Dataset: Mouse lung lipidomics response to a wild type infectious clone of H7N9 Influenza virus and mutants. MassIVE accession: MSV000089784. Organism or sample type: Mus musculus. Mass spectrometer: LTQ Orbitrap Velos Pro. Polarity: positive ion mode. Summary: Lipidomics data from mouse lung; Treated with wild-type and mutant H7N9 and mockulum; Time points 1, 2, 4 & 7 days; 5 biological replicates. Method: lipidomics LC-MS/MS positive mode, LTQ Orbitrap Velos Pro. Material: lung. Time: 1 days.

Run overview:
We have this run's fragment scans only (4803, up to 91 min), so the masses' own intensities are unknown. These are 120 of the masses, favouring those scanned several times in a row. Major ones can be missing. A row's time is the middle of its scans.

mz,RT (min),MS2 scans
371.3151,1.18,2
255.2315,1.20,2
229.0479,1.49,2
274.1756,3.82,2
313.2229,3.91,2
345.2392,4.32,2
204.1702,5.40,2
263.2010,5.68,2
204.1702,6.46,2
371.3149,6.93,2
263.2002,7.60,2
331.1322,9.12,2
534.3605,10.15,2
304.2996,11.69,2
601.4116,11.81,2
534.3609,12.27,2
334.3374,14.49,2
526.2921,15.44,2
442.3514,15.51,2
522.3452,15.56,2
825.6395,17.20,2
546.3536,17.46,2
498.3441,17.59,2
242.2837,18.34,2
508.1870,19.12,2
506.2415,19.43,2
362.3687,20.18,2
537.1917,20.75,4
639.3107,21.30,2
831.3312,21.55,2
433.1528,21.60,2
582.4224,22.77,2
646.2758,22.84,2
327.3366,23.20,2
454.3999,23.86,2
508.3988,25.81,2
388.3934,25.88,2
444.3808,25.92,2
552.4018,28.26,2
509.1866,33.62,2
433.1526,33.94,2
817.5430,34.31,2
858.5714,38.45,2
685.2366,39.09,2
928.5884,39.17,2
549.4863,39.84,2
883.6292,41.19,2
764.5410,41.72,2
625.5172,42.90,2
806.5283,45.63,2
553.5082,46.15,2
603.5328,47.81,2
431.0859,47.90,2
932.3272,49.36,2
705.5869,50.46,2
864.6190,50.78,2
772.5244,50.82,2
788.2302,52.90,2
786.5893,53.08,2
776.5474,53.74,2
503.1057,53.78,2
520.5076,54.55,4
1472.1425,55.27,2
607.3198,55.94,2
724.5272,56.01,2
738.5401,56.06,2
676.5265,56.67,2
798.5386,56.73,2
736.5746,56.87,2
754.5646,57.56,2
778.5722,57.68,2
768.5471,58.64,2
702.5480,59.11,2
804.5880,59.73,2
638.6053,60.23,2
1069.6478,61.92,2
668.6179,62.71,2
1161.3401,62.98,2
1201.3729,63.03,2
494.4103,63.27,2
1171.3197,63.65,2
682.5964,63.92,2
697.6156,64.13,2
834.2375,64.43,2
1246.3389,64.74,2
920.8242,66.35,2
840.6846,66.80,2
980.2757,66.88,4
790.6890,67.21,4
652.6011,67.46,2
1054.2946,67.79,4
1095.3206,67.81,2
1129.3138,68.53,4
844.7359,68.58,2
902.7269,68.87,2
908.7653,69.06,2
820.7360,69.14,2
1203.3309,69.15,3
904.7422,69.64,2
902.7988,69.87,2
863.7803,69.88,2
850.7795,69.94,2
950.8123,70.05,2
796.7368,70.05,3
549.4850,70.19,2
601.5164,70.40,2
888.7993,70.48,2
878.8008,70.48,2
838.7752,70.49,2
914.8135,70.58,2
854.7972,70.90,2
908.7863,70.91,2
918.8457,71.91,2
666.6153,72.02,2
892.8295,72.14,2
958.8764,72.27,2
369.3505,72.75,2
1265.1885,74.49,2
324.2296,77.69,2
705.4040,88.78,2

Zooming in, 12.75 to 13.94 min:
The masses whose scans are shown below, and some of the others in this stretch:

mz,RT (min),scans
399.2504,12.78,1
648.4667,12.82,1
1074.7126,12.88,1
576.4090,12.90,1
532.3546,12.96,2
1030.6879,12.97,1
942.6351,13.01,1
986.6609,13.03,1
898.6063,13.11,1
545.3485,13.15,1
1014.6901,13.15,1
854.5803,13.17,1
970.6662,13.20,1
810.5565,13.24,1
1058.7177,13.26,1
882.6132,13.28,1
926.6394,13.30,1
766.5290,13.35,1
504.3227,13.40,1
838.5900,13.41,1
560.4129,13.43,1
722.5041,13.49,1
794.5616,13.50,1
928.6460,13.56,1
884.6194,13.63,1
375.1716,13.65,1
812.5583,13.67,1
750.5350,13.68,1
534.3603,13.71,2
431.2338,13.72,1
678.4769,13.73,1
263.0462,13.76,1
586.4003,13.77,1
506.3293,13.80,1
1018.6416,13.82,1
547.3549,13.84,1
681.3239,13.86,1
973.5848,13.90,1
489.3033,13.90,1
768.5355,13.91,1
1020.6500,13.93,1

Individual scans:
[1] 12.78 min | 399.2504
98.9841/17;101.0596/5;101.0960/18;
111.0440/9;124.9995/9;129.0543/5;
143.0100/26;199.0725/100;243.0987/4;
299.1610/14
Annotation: Level 3: C18H39O7P | [M+H]+ | Tri(butoxyethyl)phosphate or isomer | C(C)CCOCCOP(=O)(OCCOCCCC)OCCOCCCC.
Peak assignments:
- 124.9995 = C2H6O4P+
- 143.0100 = C2H8O5P+
- 199.0725 = C6H16O5P+
- 243.0987 = C8H20O6P+ (loss of C10H20O)
- 299.1610 = C12H28O6P+ (loss of C6H12O)

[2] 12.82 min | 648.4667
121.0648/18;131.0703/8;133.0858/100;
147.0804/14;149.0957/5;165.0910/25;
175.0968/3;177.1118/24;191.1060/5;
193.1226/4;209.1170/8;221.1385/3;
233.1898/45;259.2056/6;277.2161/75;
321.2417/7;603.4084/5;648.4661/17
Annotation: Ion C34H66NO10+, likely [M+NH4]+ of C34H62O10; structure open. Class: Benzene and substituted derivatives.
Possible structures for C34H62O10 [M+NH4]+ (probability):
- CCOCCOCCOCCOCCOCCOCCOCCOCCOCCOc1ccc(C(C)(C)CC(C)(C)C)cc1 (in silico): 0.19
- something else: 0.81
Peak assignments:
- 121.0648 = C8H9O+
- 131.0703 = C6H11O3+
- 147.0804 = C10H11O+
- 149.0957 = C10H13O+
- 165.0910 = C10H13O2+
- 191.1060 = C12H15O2+
- 193.1226 = C12H17O2+
- 209.1170 = C12H17O3+
- 233.1898 = C16H25O+
- 259.2056 = C18H27O+
- 277.2161 = C18H29O2+
- 321.2417 = C20H33O3+
- 603.4084 = C32H59O10+ (loss of C2H7N)
- 648.4661 = C34H66NO10+ precursor

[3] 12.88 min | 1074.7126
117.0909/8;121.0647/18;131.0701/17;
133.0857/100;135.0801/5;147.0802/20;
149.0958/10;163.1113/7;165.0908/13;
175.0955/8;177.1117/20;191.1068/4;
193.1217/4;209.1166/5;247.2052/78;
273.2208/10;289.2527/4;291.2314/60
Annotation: Ion formula probably C53H104NO20+.
Possible structures for C53H100O20 [M+NH4]+ (probability):
- CCCCCCCCCc1ccc(OCCOCCOCCOCCOCCOCCOCCOCCOCCOCCOCCOCCOCCOCCOCCOCCOCCOCCOCCO)cc1: 0.44
- something else: 0.56
Peak assignments:
- 117.0909 = C6H13O2+
- 121.0647 = C8H9O+
- 131.0701 = C6H11O3+
- 133.0857 = C6H13O3+
- 135.0801 = C9H11O+
- 147.0802 = C10H11O+
- 149.0958 = C10H13O+
- 163.1113 = C11H15O+
- 165.0908 = C10H13O2+
- 175.0955 = C8H15O4+
- 177.1117 = C8H17O4+
- 193.1217 = C12H17O2+
- 209.1166 = C12H17O3+
- 247.2052 = C17H27O+
- 273.2208 = C19H29O+
- 291.2314 = C19H31O2+

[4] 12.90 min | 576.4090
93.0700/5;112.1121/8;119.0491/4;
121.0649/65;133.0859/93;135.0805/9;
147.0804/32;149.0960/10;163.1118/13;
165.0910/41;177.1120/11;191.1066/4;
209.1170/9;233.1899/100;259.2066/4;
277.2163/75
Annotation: [M+NH4]+ of C30H54O9; a weak lead is Anapoe-X-114, CC(C)(C)CC(C)(C)c1ccc(OCCOCCOCCOCCOCCOCCOCCOCCO)cc1 or something close to it.
Possible structures for C30H54O9 [M+NH4]+ (probability):
- Anapoe-X-114, CC(C)(C)CC(C)(C)c1ccc(OCCOCCOCCOCCOCCOCCOCCOCCO)cc1: 0.35
- something else: 0.65
Peak assignments:
- 93.0700 = C7H9+
- 121.0649 = C8H9O+
- 133.0859 = C6H13O3+
- 135.0805 = C9H11O+
- 147.0804 = C10H11O+
- 149.0960 = C10H13O+
- 163.1118 = C11H15O+
- 165.0910 = C10H13O2+
- 177.1120 = C8H17O4+
- 191.1066 = C12H15O2+
- 209.1170 = C12H17O3+
- 233.1899 = C16H25O+
- 277.2163 = C18H29O2+

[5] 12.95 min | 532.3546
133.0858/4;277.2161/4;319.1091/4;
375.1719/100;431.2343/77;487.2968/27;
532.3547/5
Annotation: Precursor loses C2H7N to 487.2968. Candidate ion formulas, none certain: C31H51NO4P+ 0.11. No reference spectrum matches.

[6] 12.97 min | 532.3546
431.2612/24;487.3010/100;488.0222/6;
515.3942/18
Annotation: Candidate ion formulas, none certain: C38H46NO+ 0.11. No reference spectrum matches.

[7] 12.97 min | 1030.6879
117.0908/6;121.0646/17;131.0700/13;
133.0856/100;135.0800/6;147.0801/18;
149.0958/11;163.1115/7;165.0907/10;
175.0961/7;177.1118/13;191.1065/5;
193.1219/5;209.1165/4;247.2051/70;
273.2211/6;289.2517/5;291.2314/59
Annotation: [M+NH4]+ of C51H96O19; best candidate, uncertain: CCCCCCCCCc1ccc(OCCOCCOCCOCCOCCOCCOCCOCCOCCOCCOCCOCCOCCOCCOCCOCCOCCOCCO)cc1.
Possible structures for C51H96O19 [M+NH4]+ (probability):
- CCCCCCCCCc1ccc(OCCOCCOCCOCCOCCOCCOCCOCCOCCOCCOCCOCCOCCOCCOCCOCCOCCOCCO)cc1: 0.68
- something else: 0.32
Peak assignments:
- 117.0908 = C6H13O2+
- 121.0646 = C8H9O+
- 131.0700 = C6H11O3+
- 133.0856 = C6H13O3+
- 135.0800 = C9H11O+
- 147.0801 = C10H11O+
- 149.0958 = C10H13O+
- 163.1115 = C11H15O+
- 165.0907 = C10H13O2+
- 175.0961 = C8H15O4+
- 177.1118 = C8H17O4+
- 191.1065 = C12H15O2+
- 193.1219 = C12H17O2+
- 247.2051 = C17H27O+
- 273.2211 = C19H29O+
- 289.2517 = C20H33O+
- 291.2314 = C19H31O2+

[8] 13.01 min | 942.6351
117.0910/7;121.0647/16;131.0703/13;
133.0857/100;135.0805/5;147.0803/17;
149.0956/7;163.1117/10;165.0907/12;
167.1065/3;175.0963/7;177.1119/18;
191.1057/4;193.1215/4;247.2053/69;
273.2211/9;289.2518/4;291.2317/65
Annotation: [M+NH4]+ of C47H88O17; a weak lead is CCCCCCCCCc1ccc(OCCOCCOCCOCCOCCOCCOCCOCCOCCOCCOCCOCCOCCOCCOCCOCCO)cc1 or something close to it.
Possible structures for C47H88O17 [M+NH4]+ (probability):
- CCCCCCCCCc1ccc(OCCOCCOCCOCCOCCOCCOCCOCCOCCOCCOCCOCCOCCOCCOCCOCCO)cc1: 0.19
- CCCCCC(C)(CC)c1ccc(OCCOCCOCCOCCOCCOCCOCCOCCOCCOCCOCCOCCOCCOCCOCCOCCO)cc1: 0.05
- CCCCCCC(C)(C)c1ccc(OCCOCCOCCOCCOCCOCCOCCOCCOCCOCCOCCOCCOCCOCCOCCOCCO)cc1: 0.04
- CCCC(C)(CC(C)C)c1ccc(OCCOCCOCCOCCOCCOCCOCCOCCOCCOCCOCCOCCOCCOCCOCCOCCO)cc1: 0.03
- something else: 0.69
Peak assignments:
- 117.0910 = C6H13O2+
- 121.0647 = C8H9O+
- 131.0703 = C6H11O3+
- 133.0857 = C6H13O3+
- 135.0805 = C9H11O+
- 147.0803 = C10H11O+
- 149.0956 = C10H13O+
- 163.1117 = C11H15O+
- 165.0907 = C10H13O2+
- 175.0963 = C8H15O4+
- 177.1119 = C8H17O4+
- 191.1057 = C12H15O2+
- 247.2053 = C17H27O+
- 273.2211 = C19H29O+
- 291.2317 = C19H31O2+

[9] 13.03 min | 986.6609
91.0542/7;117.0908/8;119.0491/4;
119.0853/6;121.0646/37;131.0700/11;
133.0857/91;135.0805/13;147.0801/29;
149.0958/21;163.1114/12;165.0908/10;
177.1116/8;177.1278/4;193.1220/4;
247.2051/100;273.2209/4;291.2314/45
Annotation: [M+NH4]+ of C49H92O18; best candidate, uncertain: CCCCCCCCCc1ccc(OCCOCCOCCOCCOCCOCCOCCOCCOCCOCCOCCOCCOCCOCCOCCOCCOCCO)cc1.
Possible structures for C49H92O18 [M+NH4]+ (probability):
- CCCCCCCCCc1ccc(OCCOCCOCCOCCOCCOCCOCCOCCOCCOCCOCCOCCOCCOCCOCCOCCOCCO)cc1: 0.60
- something else: 0.40
Peak assignments:
- 91.0542 = C7H7+
- 117.0908 = C6H13O2+
- 119.0491 = C8H7O+
- 119.0853 = C9H11+
- 121.0646 = C8H9O+
- 131.0700 = C6H11O3+
- 133.0857 = C6H13O3+
- 135.0805 = C9H11O+
- 147.0801 = C10H11O+
- 149.0958 = C10H13O+
- 163.1114 = C11H15O+
- 165.0908 = C10H13O2+
- 177.1116 = C8H17O4+
- 177.1278 = C12H17O+
- 193.1220 = C12H17O2+
- 247.2051 = C17H27O+
- 273.2209 = C19H29O+
- 291.2314 = C19H31O2+

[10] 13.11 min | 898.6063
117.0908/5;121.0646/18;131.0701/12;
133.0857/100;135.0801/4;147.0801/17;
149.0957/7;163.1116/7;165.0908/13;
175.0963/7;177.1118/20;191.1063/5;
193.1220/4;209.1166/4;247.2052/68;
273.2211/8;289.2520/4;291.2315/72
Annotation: [M+NH4]+ of C45H84O16; a weak lead is CCCCCCCCCc1ccc(OCCOCCOCCOCCOCCOCCOCCOCCOCCOCCOCCOCCOCCOCCOCCO)cc1 or something close to it.
Possible structures for C45H84O16 [M+NH4]+ (probability):
- CCCCCCCCCc1ccc(OCCOCCOCCOCCOCCOCCOCCOCCOCCOCCOCCOCCOCCOCCOCCO)cc1: 0.13
- CCCCCC(C)(CC)c1ccc(OCCOCCOCCOCCOCCOCCOCCOCCOCCOCCOCCOCCOCCOCCOCCO)cc1: 0.04
- something else: 0.83
Peak assignments:
- 117.0908 = C6H13O2+
- 121.0646 = C8H9O+
- 131.0701 = C6H11O3+
- 133.0857 = C6H13O3+
- 147.0801 = C10H11O+
- 149.0957 = C10H13O+
- 163.1116 = C11H15O+
- 165.0908 = C10H13O2+
- 175.0963 = C8H15O4+
- 177.1118 = C8H17O4+
- 191.1063 = C12H15O2+
- 193.1220 = C12H17O2+
- 209.1166 = C12H17O3+
- 247.2052 = C17H27O+
- 273.2211 = C19H29O+
- 289.2520 = C20H33O+
- 291.2315 = C19H31O2+

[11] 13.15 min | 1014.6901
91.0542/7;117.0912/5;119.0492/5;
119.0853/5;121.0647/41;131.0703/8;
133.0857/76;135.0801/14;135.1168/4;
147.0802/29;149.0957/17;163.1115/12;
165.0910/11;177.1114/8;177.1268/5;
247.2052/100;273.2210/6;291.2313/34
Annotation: Small ions: 133.0857 C6H13O3+, 131.0703 C6H11O3+, 121.0647 C8H9O+, 119.0853 C9H11+, 117.0912 C6H13O2+, 91.0542 C7H7+. Possible markers: 133.0857 (polyethylene glycol unit). No confident formula. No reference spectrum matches.

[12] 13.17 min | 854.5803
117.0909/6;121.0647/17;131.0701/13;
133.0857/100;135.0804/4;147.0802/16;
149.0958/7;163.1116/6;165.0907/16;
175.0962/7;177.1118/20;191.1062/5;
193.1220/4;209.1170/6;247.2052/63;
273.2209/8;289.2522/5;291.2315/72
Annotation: [M+NH4]+ of C43H80O15; a weak lead is CCCCCCCCCc1ccc(OCCOCCOCCOCCOCCOCCOCCOCCOCCOCCOCCOCCOCCOCCO)cc1 or something close to it. Class: Phenol ethers.
Possible structures for C43H80O15 [M+NH4]+ (probability):
- CCCCCCCCCc1ccc(OCCOCCOCCOCCOCCOCCOCCOCCOCCOCCOCCOCCOCCOCCO)cc1: 0.12
- CCC(C)CCC(CC)c1ccc(OCCOCCOCCOCCOCCOCCOCCOCCOCCOCCOCCOCCOCCOCCO)cc1: 0.04
- CCCCCCC(C)(C)c1ccc(OCCOCCOCCOCCOCCOCCOCCOCCOCCOCCOCCOCCOCCOCCO)cc1: 0.03
- something else: 0.81
Peak assignments:
- 117.0909 = C6H13O2+
- 121.0647 = C8H9O+
- 131.0701 = C6H11O3+
- 133.0857 = C6H13O3+
- 135.0804 = C9H11O+
- 147.0802 = C10H11O+
- 149.0958 = C10H13O+
- 163.1116 = C11H15O+
- 165.0907 = C10H13O2+
- 175.0962 = C8H15O4+
- 177.1118 = C8H17O4+
- 191.1062 = C12H15O2+
- 209.1170 = C12H17O3+
- 247.2052 = C17H27O+
- 273.2209 = C19H29O+
- 289.2522 = C20H33O+
- 291.2315 = C19H31O2+

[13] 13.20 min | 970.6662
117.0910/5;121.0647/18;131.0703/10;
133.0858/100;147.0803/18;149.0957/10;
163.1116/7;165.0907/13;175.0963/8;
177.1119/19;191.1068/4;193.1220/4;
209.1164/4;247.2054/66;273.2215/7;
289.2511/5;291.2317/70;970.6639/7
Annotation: Small ions: 163.1116 C11H15O+, 133.0858 C6H13O3+, 131.0703 C6H11O3+, 121.0647 C8H9O+, 117.0910 C6H13O2+. Possible markers: 133.0858 (polyethylene glycol unit). No confident formula. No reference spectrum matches.

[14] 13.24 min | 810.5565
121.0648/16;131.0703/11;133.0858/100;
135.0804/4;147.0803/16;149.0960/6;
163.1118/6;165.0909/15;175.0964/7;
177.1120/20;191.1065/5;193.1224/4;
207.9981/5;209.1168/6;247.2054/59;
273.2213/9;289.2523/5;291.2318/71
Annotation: [M+NH4]+ of C41H76O14; a weak lead is CCCCCCCCCc1ccc(OCCOCCOCCOCCOCCOCCOCCOCCOCCOCCOCCOCCOCCO)cc1 or something close to it. Class: Phenol ethers.
Possible structures for C41H76O14 [M+NH4]+ (probability):
- CCCCCCCCCc1ccc(OCCOCCOCCOCCOCCOCCOCCOCCOCCOCCOCCOCCOCCO)cc1: 0.22
- CCC(C)CCC(CC)c1ccc(OCCOCCOCCOCCOCCOCCOCCOCCOCCOCCOCCOCCOCCO)cc1: 0.06
- CCCCCCC(C)(C)c1ccc(OCCOCCOCCOCCOCCOCCOCCOCCOCCOCCOCCOCCOCCO)cc1: 0.05
- CCCCCC(C)(CC)c1ccc(OCCOCCOCCOCCOCCOCCOCCOCCOCCOCCOCCOCCOCCO)cc1: 0.04
- something else: 0.63
Peak assignments:
- 121.0648 = C8H9O+
- 131.0703 = C6H11O3+
- 133.0858 = C6H13O3+
- 147.0803 = C10H11O+
- 149.0960 = C10H13O+
- 163.1118 = C11H15O+
- 165.0909 = C10H13O2+
- 175.0964 = C8H15O4+
- 177.1120 = C8H17O4+
- 191.1065 = C12H15O2+
- 209.1168 = C12H17O3+
- 247.2054 = C17H27O+
- 273.2213 = C19H29O+
- 289.2523 = C20H33O+
- 291.2318 = C19H31O2+

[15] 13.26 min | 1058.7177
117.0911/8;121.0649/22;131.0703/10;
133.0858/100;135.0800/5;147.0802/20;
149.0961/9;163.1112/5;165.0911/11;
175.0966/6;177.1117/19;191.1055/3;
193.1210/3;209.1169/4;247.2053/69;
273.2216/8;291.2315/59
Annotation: Small ions: 149.0961 C10H13O+, 133.0858 C6H13O3+, 131.0703 C6H11O3+, 121.0649 C8H9O+, 117.0911 C6H13O2+. Possible markers: 133.0858 (polyethylene glycol unit). No confident formula. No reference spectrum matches.

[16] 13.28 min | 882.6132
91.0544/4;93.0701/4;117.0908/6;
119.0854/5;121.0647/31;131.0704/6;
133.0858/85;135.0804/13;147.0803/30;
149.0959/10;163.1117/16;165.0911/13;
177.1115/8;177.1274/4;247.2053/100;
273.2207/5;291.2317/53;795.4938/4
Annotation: Small ions: 163.1117 C11H15O+, 149.0959 C10H13O+, 135.0804 C9H11O+, 133.0858 C6H13O3+, 131.0704 C6H11O3+, 121.0647 C8H9O+, 117.0908 C6H13O2+. Possible markers: 133.0858 (polyethylene glycol unit). No confident formula. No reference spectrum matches.

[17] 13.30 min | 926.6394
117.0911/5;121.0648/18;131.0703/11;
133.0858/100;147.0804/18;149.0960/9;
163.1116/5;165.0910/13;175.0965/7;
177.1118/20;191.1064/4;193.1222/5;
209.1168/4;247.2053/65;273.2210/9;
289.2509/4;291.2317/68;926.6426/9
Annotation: Small ions: 149.0960 C10H13O+, 133.0858 C6H13O3+, 131.0703 C6H11O3+, 121.0648 C8H9O+, 117.0911 C6H13O2+. Possible markers: 133.0858 (polyethylene glycol unit). No confident formula. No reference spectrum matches.

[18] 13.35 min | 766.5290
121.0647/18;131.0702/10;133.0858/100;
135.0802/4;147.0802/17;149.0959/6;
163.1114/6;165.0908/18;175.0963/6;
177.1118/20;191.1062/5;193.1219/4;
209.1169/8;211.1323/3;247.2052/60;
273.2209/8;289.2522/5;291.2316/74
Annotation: [M+NH4]+ of C39H72O13; a weak lead is CCCCCCCCCc1ccc(OCCOCCOCCOCCOCCOCCOCCOCCOCCOCCOCCOCCO)cc1 or something close to it.
Possible structures for C39H72O13 [M+NH4]+ (probability):
- CCCCCCCCCc1ccc(OCCOCCOCCOCCOCCOCCOCCOCCOCCOCCOCCOCCO)cc1: 0.23
- CCC(C)CCC(CC)c1ccc(OCCOCCOCCOCCOCCOCCOCCOCCOCCOCCOCCOCCO)cc1: 0.04
- CCCCCCC(C)(C)c1ccc(OCCOCCOCCOCCOCCOCCOCCOCCOCCOCCOCCOCCO)cc1: 0.03
- something else: 0.70
Peak assignments:
- 121.0647 = C8H9O+
- 131.0702 = C6H11O3+
- 133.0858 = C6H13O3+
- 147.0802 = C10H11O+
- 149.0959 = C10H13O+
- 163.1114 = C11H15O+
- 165.0908 = C10H13O2+
- 175.0963 = C8H15O4+
- 177.1118 = C8H17O4+
- 191.1062 = C12H15O2+
- 209.1169 = C12H17O3+
- 247.2052 = C17H27O+
- 273.2209 = C19H29O+
- 289.2522 = C20H33O+
- 291.2316 = C19H31O2+

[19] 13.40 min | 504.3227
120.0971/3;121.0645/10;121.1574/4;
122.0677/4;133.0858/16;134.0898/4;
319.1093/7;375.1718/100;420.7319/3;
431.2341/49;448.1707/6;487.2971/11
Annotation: Ion formula probably C29H47NO4P+.
Possible structures for C29H43O4P [M+NH4]+ (probability):
- CC(C)(C)c1cc2c(c(C(C)(C)C)c1)OP(=O)(O)Oc1c(cc(C(C)(C)C)cc1C(C)(C)C)C2: 0.45
- something else: 0.55
Peak assignments:
- 121.0645 = C8H9O+
- 319.1093 = C17H20O4P+ (loss of C12H27N)
- 375.1718 = C21H28O4P+ (loss of C8H19N)
- 431.2341 = C25H36O4P+ (loss of C4H11N)
- 487.2971 = C29H44O4P+ (loss of NH3)

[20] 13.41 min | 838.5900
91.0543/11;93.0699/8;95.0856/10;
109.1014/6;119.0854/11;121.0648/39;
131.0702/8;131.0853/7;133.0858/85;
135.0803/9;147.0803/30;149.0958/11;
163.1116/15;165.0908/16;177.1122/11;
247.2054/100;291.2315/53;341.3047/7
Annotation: Small ions: 163.1116 C11H15O+, 135.0803 C9H11O+, 133.0858 C6H13O3+, 131.0853 C10H11+, 131.0702 C6H11O3+, 121.0648 C8H9O+, 119.0854 C9H11+, 109.1014 C8H13+, 95.0856 C7H11+, 93.0699 C7H9+, 91.0543 C7H7+. Possible markers: 133.0858 (polyethylene glycol unit). No confident formula. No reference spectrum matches.

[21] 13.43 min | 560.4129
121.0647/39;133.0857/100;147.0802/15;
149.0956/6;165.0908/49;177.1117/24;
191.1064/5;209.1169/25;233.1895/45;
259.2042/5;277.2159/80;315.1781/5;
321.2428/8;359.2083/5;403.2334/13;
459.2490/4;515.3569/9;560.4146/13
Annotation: [M+NH4]+ of C30H54O8; best candidate, uncertain: CCOCCOCCOCCOCCOCCOCCOCCOc1ccc(C(C)(C)CC(C)(C)C)cc1. Class: Benzene and substituted derivatives.
Possible structures for C30H54O8 [M+NH4]+ (probability):
- CCOCCOCCOCCOCCOCCOCCOCCOc1ccc(C(C)(C)CC(C)(C)C)cc1: 0.50
- something else: 0.50
Peak assignments:
- 121.0647 = C8H9O+
- 147.0802 = C10H11O+
- 149.0956 = C10H13O+
- 165.0908 = C10H13O2+
- 191.1064 = C12H15O2+
- 209.1169 = C12H17O3+
- 233.1895 = C16H25O+
- 277.2159 = C18H29O2+
- 403.2334 = C20H35O8+ (loss of C10H23N)
- 515.3569 = C28H51O8+ (loss of C2H7N)
- 560.4146 = C30H58NO8+ precursor

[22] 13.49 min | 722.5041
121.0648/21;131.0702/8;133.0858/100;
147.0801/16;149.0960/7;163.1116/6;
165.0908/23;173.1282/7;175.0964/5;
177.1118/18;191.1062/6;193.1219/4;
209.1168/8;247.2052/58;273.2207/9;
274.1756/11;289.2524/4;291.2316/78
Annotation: [M+NH4]+ of C37H68O12; a weak lead is CCCCCCCCCc1ccc(OCCOCCOCCOCCOCCOCCOCCOCCOCCOCCOCCO)cc1 or something close to it.
Possible structures for C37H68O12 [M+NH4]+ (probability):
- CCCCCCCCCc1ccc(OCCOCCOCCOCCOCCOCCOCCOCCOCCOCCOCCO)cc1: 0.22
- CCCCCCC(C)(C)c1ccc(OCCOCCOCCOCCOCCOCCOCCOCCOCCOCCOCCO)cc1: 0.05
- CCC(C)CCC(CC)c1ccc(OCCOCCOCCOCCOCCOCCOCCOCCOCCOCCOCCO)cc1: 0.05
- CCCCCC(C)(CC)c1ccc(OCCOCCOCCOCCOCCOCCOCCOCCOCCOCCOCCO)cc1: 0.04
- something else: 0.64
Peak assignments:
- 121.0648 = C8H9O+
- 131.0702 = C6H11O3+
- 133.0858 = C6H13O3+
- 147.0801 = C10H11O+
- 149.0960 = C10H13O+
- 163.1116 = C11H15O+
- 165.0908 = C10H13O2+
- 175.0964 = C8H15O4+
- 177.1118 = C8H17O4+
- 191.1062 = C12H15O2+
- 209.1168 = C12H17O3+
- 247.2052 = C17H27O+
- 273.2207 = C19H29O+
- 291.2316 = C19H31O2+

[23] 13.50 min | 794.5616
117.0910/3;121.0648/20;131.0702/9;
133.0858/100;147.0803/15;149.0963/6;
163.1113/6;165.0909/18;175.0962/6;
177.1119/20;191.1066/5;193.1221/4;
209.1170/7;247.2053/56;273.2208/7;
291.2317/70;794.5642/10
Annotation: Small ions: 149.0963 C10H13O+, 133.0858 C6H13O3+, 131.0702 C6H11O3+, 121.0648 C8H9O+. Possible markers: 133.0858 (polyethylene glycol unit). No confident formula. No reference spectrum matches.

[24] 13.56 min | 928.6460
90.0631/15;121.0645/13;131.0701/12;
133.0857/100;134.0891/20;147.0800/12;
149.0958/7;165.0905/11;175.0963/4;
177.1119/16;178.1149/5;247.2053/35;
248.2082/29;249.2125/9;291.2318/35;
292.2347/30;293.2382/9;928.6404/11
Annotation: Small ions: 133.0857 C6H13O3+, 131.0701 C6H11O3+. Possible markers: 133.0857 (polyethylene glycol unit). No confident formula. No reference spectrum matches.

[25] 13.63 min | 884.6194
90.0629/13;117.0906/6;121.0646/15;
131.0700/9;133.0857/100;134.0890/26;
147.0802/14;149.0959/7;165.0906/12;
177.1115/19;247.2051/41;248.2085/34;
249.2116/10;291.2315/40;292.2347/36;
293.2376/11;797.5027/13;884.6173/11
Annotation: Small ions: 149.0959 C10H13O+, 133.0857 C6H13O3+, 131.0700 C6H11O3+, 121.0646 C8H9O+. Possible markers: 133.0857 (polyethylene glycol unit). No confident formula. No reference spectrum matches.

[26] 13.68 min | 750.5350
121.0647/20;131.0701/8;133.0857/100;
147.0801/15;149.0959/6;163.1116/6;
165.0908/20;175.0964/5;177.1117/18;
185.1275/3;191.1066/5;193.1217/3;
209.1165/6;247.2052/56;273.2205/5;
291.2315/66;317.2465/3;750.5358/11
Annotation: Candidate ion formulas, none certain: C39H76NO12+ 0.61. If C39H76NO12+: assigned ions: 291.2315 C19H31O2+, 273.2205 C19H29O+, 247.2052 C17H27O+, 209.1165 C12H17O3+, 191.1066 C12H15O2+, 177.1117 C8H17O4+, 175.0964 C8H15O4+, 165.0908 C10H13O2+, 163.1116 C11H15O+, 149.0959 C10H13O+, 147.0801 C10H11O+, 133.0857 C6H13O3+, 131.0701 C6H11O3+, 121.0647 C8H9O+. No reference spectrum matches.

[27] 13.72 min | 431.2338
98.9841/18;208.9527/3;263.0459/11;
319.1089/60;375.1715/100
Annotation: Precursor loses C4H8 to 375.1715. Candidate ion formulas, none certain: C25H36O4P+ 0.25. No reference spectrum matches.

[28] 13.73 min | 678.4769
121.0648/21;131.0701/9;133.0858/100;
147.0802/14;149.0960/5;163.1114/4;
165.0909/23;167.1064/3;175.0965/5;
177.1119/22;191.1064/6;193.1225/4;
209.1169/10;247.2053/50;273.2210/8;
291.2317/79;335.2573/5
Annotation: [M+NH4]+ of C35H64O11; a weak lead is CCCCCCCCCc1ccc(OCCOCCOCCOCCOCCOCCOCCOCCOCCOCCO)cc1 or something close to it.
Possible structures for C35H64O11 [M+NH4]+ (probability):
- CCCCCCCCCc1ccc(OCCOCCOCCOCCOCCOCCOCCOCCOCCOCCO)cc1: 0.18
- CC(C)CC(C)CC(C)c1ccc(OCCOCCOCCOCCOCCOCCOCCOCCOCCOCCO)cc1: 0.06
- CCC(C)CCC(CC)c1ccc(OCCOCCOCCOCCOCCOCCOCCOCCOCCOCCO)cc1: 0.06
- CCCCCCC(C)(C)c1ccc(OCCOCCOCCOCCOCCOCCOCCOCCOCCOCCO)cc1: 0.04
- CC(C)CCCCCCc1ccc(OCCOCCOCCOCCOCCOCCOCCOCCOCCOCCO)cc1: 0.03
- something else: 0.63
Peak assignments:
- 121.0648 = C8H9O+
- 131.0701 = C6H11O3+
- 133.0858 = C6H13O3+
- 147.0802 = C10H11O+
- 149.0960 = C10H13O+
- 163.1114 = C11H15O+
- 165.0909 = C10H13O2+
- 175.0965 = C8H15O4+
- 177.1119 = C8H17O4+
- 191.1064 = C12H15O2+
- 193.1225 = C12H17O2+
- 209.1169 = C12H17O3+
- 247.2053 = C17H27O+
- 273.2210 = C19H29O+
- 291.2317 = C19H31O2+
- 335.2573 = C21H35O3+

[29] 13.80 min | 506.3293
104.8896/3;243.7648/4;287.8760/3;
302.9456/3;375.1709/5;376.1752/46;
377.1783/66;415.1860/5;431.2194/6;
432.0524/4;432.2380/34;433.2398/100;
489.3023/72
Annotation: Precursor loses NH3 to 489.3023. No confident formula. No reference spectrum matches.

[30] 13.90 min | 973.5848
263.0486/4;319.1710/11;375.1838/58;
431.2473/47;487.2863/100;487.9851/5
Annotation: Ion formula probably C58H87O8P2+. Another ion of the same compound would help confirm this.
Peak assignments:
- 375.1838 = C18H33O4P2+
- 431.2473 = C22H41O4P2+
- 487.2863 = C32H39O4+

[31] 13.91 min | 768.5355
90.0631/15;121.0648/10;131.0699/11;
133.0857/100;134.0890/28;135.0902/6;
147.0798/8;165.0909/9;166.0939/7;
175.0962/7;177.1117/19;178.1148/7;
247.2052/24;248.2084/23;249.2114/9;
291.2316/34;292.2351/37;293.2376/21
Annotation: Small ions: 133.0857 C6H13O3+, 121.0648 C8H9O+. Possible markers: 133.0857 (polyethylene glycol unit). No confident formula. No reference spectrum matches.

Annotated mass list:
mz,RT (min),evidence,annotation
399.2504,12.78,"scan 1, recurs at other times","tentatively Tri(butoxyethyl)phosphate or an isomer, C18H39O7P [M+H]+, usually a lab contaminant (perhaps background, or a peak's tail)"
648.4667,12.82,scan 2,probably C34H62O10 [M+NH4]+
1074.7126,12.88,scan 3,tentatively C53H104NO20+
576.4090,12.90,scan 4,"tentatively Anapoe-X-114 or an isomer, C30H54O9 [M+NH4]+, usually a lab contaminant"
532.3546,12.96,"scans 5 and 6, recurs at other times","unknown (perhaps background, or a peak's tail)"
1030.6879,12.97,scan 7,"tentatively CCCCCCCCCc1ccc(OCCOCCOCCOCCOCCOCCOCCOCCOCCOCCOCCOCCOCCOCCOCCOCCOCCOCCO)cc1, C51H96O19 [M+NH4]+, usually a lab contaminant"
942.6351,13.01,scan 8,"tentatively CCCCCCCCCc1ccc(OCCOCCOCCOCCOCCOCCOCCOCCOCCOCCOCCOCCOCCOCCOCCOCCO)cc1 or an isomer, C47H88O17 [M+NH4]+, usually a lab contaminant"
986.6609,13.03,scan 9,"tentatively CCCCCCCCCc1ccc(OCCOCCOCCOCCOCCOCCOCCOCCOCCOCCOCCOCCOCCOCCOCCOCCOCCO)cc1, C49H92O18 [M+NH4]+, usually a lab contaminant"
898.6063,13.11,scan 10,"tentatively CCCCCCCCCc1ccc(OCCOCCOCCOCCOCCOCCOCCOCCOCCOCCOCCOCCOCCOCCOCCO)cc1 or an isomer, C45H84O16 [M+NH4]+, usually a lab contaminant"
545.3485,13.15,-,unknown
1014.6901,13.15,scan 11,unknown
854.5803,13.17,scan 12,"tentatively CCCCCCCCCc1ccc(OCCOCCOCCOCCOCCOCCOCCOCCOCCOCCOCCOCCOCCOCCO)cc1 or an isomer, C43H80O15 [M+NH4]+, usually a lab contaminant"
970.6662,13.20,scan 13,unknown
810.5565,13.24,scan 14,"tentatively CCCCCCCCCc1ccc(OCCOCCOCCOCCOCCOCCOCCOCCOCCOCCOCCOCCOCCO)cc1 or an isomer, C41H76O14 [M+NH4]+, usually a lab contaminant"
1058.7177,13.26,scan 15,unknown
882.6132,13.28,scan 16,unknown
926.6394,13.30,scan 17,unknown
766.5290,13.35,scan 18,"tentatively CCCCCCCCCc1ccc(OCCOCCOCCOCCOCCOCCOCCOCCOCCOCCOCCOCCO)cc1 or an isomer, C39H72O13 [M+NH4]+, usually a lab contaminant"
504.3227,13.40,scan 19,tentatively C29H47NO4P+
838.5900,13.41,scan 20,unknown
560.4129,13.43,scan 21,"tentatively CCOCCOCCOCCOCCOCCOCCOCCOc1ccc(C(C)(C)CC(C)(C)C)cc1, C30H54O8 [M+NH4]+, usually a lab contaminant"
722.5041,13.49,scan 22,"tentatively CCCCCCCCCc1ccc(OCCOCCOCCOCCOCCOCCOCCOCCOCCOCCOCCO)cc1 or an isomer, C37H68O12 [M+NH4]+, usually a lab contaminant"
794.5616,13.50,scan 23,unknown
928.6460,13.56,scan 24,unknown
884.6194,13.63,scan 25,unknown
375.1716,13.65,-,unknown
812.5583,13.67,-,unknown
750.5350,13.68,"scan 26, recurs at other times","unknown (perhaps background, or a peak's tail)"
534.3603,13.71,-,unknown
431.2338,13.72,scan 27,unknown
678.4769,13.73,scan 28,"tentatively CCCCCCCCCc1ccc(OCCOCCOCCOCCOCCOCCOCCOCCOCCOCCO)cc1 or an isomer, C35H64O11 [M+NH4]+, usually a lab contaminant"
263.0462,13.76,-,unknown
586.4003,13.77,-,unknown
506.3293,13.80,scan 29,unknown
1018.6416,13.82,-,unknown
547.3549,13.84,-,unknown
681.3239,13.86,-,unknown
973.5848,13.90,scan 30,tentatively C58H87O8P2+
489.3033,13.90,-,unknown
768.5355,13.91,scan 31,unknown
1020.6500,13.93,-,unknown